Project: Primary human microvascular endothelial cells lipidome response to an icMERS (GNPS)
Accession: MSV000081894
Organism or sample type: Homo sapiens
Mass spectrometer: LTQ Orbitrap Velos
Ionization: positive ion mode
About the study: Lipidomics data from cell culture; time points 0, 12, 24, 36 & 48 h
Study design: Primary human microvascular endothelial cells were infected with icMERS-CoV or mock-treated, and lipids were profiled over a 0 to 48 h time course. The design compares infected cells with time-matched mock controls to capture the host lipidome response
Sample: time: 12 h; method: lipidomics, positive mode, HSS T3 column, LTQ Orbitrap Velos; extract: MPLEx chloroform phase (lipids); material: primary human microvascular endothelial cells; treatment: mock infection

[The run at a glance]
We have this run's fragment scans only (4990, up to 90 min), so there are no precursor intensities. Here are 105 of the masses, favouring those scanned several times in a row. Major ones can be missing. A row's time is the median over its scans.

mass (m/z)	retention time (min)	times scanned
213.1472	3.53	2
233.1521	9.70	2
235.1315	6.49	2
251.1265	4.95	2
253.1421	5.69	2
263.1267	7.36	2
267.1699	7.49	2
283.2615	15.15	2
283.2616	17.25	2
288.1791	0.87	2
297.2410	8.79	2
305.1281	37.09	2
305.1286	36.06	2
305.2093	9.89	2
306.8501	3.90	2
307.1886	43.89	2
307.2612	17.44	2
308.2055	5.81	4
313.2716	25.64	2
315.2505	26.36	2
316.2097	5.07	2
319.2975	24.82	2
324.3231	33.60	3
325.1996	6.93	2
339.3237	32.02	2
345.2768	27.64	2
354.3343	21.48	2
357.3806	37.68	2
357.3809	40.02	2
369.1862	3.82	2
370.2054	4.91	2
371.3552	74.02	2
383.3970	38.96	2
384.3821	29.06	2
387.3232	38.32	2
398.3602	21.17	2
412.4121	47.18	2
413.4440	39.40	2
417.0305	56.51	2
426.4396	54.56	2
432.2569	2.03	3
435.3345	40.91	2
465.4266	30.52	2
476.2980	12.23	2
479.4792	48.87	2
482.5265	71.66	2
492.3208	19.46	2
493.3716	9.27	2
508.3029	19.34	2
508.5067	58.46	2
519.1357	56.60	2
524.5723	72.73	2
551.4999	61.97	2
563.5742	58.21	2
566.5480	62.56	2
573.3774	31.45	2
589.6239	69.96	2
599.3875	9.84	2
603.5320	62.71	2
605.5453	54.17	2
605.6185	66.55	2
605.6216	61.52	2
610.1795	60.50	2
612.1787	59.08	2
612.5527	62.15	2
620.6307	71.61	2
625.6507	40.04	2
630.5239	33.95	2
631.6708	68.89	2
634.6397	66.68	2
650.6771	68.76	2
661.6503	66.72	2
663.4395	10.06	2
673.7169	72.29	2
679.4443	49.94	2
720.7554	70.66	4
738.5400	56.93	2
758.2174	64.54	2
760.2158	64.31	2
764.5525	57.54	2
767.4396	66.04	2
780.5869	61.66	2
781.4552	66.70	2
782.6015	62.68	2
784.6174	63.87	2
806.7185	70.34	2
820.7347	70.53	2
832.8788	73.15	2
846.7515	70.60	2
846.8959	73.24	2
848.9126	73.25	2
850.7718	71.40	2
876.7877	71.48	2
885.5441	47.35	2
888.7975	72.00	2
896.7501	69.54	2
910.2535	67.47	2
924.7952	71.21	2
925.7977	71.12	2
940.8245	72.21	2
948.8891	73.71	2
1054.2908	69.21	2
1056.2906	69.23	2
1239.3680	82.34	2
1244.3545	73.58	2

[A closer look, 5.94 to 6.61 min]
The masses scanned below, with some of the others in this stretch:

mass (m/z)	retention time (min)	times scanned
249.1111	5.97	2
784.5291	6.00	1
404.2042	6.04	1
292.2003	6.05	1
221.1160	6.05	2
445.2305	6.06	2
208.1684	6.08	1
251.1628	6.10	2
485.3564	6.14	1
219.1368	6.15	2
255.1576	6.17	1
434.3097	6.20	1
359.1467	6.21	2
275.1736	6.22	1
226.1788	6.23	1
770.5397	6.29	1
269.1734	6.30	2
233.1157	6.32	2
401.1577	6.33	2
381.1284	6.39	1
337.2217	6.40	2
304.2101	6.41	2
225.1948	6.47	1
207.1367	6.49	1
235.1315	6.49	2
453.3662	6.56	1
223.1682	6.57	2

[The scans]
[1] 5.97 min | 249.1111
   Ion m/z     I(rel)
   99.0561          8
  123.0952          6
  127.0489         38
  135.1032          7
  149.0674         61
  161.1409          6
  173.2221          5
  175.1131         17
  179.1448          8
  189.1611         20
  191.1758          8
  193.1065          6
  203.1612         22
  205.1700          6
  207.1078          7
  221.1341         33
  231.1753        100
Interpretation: Composition C14H17O4+; not identified further. A better scan would help confirm this. Much of the strong signal is not assigned to this ion.

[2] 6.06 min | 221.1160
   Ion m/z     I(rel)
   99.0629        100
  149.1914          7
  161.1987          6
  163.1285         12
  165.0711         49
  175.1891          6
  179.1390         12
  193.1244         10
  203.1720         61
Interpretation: Composition C13H17O3+; not identified further. A better scan would help confirm this. Much of the strong signal is not assigned to this ion.

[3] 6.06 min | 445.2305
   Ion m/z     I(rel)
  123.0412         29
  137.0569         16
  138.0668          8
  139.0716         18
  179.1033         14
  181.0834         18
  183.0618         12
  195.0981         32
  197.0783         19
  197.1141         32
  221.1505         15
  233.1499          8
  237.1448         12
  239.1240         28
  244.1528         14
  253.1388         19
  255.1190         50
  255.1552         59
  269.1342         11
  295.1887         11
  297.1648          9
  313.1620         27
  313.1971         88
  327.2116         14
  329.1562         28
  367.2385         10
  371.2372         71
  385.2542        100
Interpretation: Best ion formula, uncertain: C24H33N2O6+. This ion alone may not settle the call.

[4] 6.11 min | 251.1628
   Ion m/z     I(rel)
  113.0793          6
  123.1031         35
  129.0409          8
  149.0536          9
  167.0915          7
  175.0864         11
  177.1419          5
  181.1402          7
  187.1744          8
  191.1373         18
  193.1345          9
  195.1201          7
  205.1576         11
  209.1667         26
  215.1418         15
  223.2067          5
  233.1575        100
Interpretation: Best ion formula, uncertain: C15H23O3+. Much of the strong signal is not assigned to this ion.

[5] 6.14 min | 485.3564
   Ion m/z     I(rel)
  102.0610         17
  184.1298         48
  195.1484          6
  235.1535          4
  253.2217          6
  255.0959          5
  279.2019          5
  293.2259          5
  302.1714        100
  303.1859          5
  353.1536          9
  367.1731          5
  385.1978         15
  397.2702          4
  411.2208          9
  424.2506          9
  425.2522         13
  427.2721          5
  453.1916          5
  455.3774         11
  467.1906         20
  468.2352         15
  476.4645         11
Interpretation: Composition C26H49N2O6+; not identified further. A better scan would help confirm this. Much of the strong signal is not assigned to this ion.

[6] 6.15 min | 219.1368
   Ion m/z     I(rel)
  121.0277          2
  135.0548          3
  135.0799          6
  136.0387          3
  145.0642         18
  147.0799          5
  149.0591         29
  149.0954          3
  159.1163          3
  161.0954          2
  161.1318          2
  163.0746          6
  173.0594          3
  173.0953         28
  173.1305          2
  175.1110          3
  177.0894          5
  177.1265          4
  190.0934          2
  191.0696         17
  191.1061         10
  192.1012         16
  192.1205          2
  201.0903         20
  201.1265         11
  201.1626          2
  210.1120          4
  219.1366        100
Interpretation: Ion C14H19O2+, likely [M+H]+ of C14H18O2; structure open. (p = 0.88).
Annotated peaks:
- 121.0277 = C7H5O2+
- 135.0799 = C9H11O+
- 145.0642 = C10H9O+
- 147.0799 = C10H11O+
- 149.0591 = C9H9O2+
- 149.0954 = C10H13O+
- 159.1163 = C12H15+
- 161.0954 = C11H13O+
- 161.1318 = C12H17+
- 163.0746 = C10H11O2+
- 173.0953 = C12H13O+
- 175.1110 = C12H15O+
- 177.0894 = C11H13O2+
- 177.1265 = C12H17O+
- 191.1061 = C12H15O2+
- 201.1265 = C14H17O+
- 219.1366 = precursor

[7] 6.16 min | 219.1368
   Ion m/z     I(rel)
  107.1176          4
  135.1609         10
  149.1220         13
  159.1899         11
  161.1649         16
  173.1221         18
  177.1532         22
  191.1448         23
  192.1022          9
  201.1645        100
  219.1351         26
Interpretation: Composition C14H19O2+; not identified further. A better scan would help confirm this. Much of the strong signal is not assigned to this ion.

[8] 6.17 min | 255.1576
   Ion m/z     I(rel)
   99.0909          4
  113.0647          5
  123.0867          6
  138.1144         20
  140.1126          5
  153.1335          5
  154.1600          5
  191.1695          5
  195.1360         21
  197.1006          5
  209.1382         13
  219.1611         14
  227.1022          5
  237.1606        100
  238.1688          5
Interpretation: Best ion formula, uncertain: C14H23O4+. A better scan would help confirm this. Much of the strong signal is not assigned to this ion.

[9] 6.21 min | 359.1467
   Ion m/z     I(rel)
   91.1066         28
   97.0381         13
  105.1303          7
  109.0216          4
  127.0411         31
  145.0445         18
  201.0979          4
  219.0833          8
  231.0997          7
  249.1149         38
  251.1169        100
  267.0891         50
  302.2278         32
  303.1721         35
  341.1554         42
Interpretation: Composition C20H23O6+; not identified further. A better scan would help confirm this. Much of the strong signal is not assigned to this ion.

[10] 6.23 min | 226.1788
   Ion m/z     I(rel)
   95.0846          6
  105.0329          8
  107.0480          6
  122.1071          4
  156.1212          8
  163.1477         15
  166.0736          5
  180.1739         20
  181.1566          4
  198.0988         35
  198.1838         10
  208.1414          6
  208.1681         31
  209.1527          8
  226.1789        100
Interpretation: Composition C13H24NO2+; not identified further. (p = 0.98).
Annotated peaks:
- 95.0846 = C7H11+
- 105.0329 = C7H5O+
- 107.0480 = C7H7O+
- 163.1477 = C12H19+
- 180.1739 = C12H22N+
- 198.1838 = C12H24NO+
- 208.1681 = C13H22NO+
- 209.1527 = C13H21O2+
- 226.1789 = precursor

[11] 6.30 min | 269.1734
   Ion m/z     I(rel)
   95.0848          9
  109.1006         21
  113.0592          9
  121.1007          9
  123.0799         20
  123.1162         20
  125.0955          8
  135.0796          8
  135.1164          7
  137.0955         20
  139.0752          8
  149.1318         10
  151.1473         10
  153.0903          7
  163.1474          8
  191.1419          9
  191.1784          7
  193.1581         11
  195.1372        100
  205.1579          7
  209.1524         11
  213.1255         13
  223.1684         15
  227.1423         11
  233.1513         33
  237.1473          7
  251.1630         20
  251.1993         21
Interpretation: Ion C15H25O4+, likely [M+H]+ of C15H24O4; structure open. (p = 0.73).
Annotated peaks:
- 95.0848 = C7H11+
- 109.1006 = C8H13+
- 113.0592 = C6H9O2+
- 121.1007 = C9H13+
- 123.0799 = C8H11O+
- 123.1162 = C9H15+
- 125.0955 = C8H13O+
- 135.0796 = C9H11O+
- 135.1164 = C10H15+
- 137.0955 = C9H13O+
- 139.0752 = C8H11O2+
- 149.1318 = C11H17+
- 151.1473 = C11H19+
- 153.0903 = C9H13O2+
- 163.1474 = C12H19+
- 191.1419 = C13H19O+
- 191.1784 = C14H23+
- 193.1581 = C13H21O+
- 195.1372 = C12H19O2+
- 205.1579 = C14H21O+
- 209.1524 = C13H21O2+
- 223.1684 = C14H23O2+
- 237.1473 = C14H21O3+
- 251.1630 = C15H23O3+

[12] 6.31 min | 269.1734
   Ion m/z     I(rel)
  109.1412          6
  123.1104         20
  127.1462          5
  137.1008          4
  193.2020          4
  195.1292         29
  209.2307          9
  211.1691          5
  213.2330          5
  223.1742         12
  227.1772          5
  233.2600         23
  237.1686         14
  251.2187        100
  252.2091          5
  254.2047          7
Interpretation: Composition C15H25O4+; not identified further. A better scan would help confirm this. Much of the strong signal is not assigned to this ion.

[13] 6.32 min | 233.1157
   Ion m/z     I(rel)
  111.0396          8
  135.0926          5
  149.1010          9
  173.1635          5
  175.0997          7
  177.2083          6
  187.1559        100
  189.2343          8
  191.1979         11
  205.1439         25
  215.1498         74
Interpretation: Composition C14H17O3+; not identified further. A better scan would help confirm this. Much of the strong signal is not assigned to this ion.

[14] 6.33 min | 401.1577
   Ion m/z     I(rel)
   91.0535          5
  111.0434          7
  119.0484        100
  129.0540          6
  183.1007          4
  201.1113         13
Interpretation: Best ion formula, uncertain: C22H25O7+. (p = 0.65).
Annotated peaks:
- 91.0535 = C7H7+
- 111.0434 = C6H7O2+
- 119.0484 = C8H7O+
- 129.0540 = C6H9O3+
- 183.1007 = C10H15O3+
- 201.1113 = C10H17O4+
Possible structures for C22H24O7 [M+H]+ (probability):
- 27% Cc1ccc(C(=O)OCC2OC(O)C(C)(O)C2OC(=O)c2ccc(C)cc2)cc1
- 4% COC(=O)CC(OC(=O)c1ccccc1C)C(O)COC(=O)c1ccccc1C
- 4% Cc1ccc(C(=O)OC2OC3COC(c4ccc(C)cc4)OC3C(O)C2O)cc1
- 4% Cc1ccccc1C(=O)OCC1OC(O)C(C)(O)C1OC(=O)c1ccccc1C
- 61% not listed

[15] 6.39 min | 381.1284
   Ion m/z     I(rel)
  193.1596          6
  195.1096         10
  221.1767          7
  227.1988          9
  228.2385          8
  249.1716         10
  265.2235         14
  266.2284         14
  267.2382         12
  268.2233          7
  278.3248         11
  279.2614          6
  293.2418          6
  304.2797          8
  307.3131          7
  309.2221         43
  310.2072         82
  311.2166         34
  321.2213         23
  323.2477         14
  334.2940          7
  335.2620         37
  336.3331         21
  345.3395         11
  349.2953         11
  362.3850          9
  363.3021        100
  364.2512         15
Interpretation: Best ion formula, uncertain: C20H22NaO6+.

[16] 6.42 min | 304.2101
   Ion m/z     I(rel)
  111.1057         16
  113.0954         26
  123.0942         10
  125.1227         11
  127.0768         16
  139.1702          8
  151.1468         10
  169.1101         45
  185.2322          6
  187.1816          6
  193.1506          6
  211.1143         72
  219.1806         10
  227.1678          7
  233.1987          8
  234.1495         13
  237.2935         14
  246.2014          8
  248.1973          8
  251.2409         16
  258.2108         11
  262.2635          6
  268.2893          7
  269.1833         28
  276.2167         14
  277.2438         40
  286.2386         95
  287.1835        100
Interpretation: Best ion formula, uncertain: C15H30NO5+.

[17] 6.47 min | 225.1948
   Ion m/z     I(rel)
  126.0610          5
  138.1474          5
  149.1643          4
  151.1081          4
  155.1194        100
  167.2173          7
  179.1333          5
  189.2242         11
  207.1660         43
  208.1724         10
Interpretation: Composition C13H25N2O+; not identified further. A better scan would help confirm this.

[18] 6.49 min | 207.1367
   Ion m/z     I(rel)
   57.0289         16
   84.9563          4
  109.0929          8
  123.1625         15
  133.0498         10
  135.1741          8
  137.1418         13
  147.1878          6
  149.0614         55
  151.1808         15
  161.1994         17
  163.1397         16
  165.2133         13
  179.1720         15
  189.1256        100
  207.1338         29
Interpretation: Composition C13H19O2+; not identified further. Much of the strong signal is not assigned to this ion.

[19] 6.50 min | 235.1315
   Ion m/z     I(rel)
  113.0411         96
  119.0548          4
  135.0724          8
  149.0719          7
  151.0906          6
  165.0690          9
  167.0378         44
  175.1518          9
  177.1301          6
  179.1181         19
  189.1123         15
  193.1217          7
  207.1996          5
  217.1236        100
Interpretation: Best ion formula, uncertain: C14H19O3+. Much of the strong signal is not assigned to this ion.

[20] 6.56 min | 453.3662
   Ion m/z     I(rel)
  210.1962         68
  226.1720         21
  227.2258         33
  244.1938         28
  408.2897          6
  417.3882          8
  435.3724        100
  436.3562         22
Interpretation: Best ion formula, uncertain: C26H49N2O4+. A better scan would help confirm this.

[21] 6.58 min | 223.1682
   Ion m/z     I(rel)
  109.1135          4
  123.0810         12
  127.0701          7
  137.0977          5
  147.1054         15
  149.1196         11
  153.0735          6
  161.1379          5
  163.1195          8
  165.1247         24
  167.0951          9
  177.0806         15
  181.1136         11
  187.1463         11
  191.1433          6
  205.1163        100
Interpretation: Composition C14H23O2+; not identified further. A better scan would help confirm this. Much of the strong signal is not assigned to this ion.

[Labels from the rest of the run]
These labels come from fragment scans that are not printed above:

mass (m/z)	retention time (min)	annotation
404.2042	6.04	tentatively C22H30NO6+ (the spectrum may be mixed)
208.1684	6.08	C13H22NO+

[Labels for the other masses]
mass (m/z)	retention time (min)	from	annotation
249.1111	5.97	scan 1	probably C14H17O4+ (the spectrum may be mixed)
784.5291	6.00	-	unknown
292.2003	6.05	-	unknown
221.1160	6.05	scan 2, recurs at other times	probably C13H17O3+ (the spectrum may be mixed) (perhaps background, or a peak's tail)
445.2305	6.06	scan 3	tentatively C24H33N2O6+
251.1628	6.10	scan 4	tentatively C15H23O3+ (the spectrum may be mixed)
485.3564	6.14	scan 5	probably C26H49N2O6+ (the spectrum may be mixed)
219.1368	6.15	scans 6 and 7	probably C14H18O2 [M+H]+
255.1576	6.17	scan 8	tentatively C14H23O4+ (the spectrum may be mixed)
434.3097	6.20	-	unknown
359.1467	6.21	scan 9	probably C20H23O6+ (the spectrum may be mixed)
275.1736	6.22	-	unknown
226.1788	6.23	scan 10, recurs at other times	C13H24NO2+ (perhaps background, or a peak's tail)
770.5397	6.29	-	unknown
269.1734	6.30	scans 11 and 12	probably C15H24O4 [M+H]+
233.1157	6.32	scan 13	probably C14H17O3+ (the spectrum may be mixed)
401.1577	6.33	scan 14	tentatively C22H25O7+
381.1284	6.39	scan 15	tentatively C20H22NaO6+
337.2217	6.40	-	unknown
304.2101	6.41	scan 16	tentatively C15H30NO5+
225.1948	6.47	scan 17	probably C13H25N2O+
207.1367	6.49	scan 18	probably C13H19O2+ (the spectrum may be mixed)
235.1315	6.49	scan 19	tentatively C14H19O3+ (the spectrum may be mixed)
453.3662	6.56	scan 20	tentatively C26H49N2O4+
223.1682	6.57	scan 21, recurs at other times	probably C14H23O2+ (the spectrum may be mixed) (perhaps background, or a peak's tail)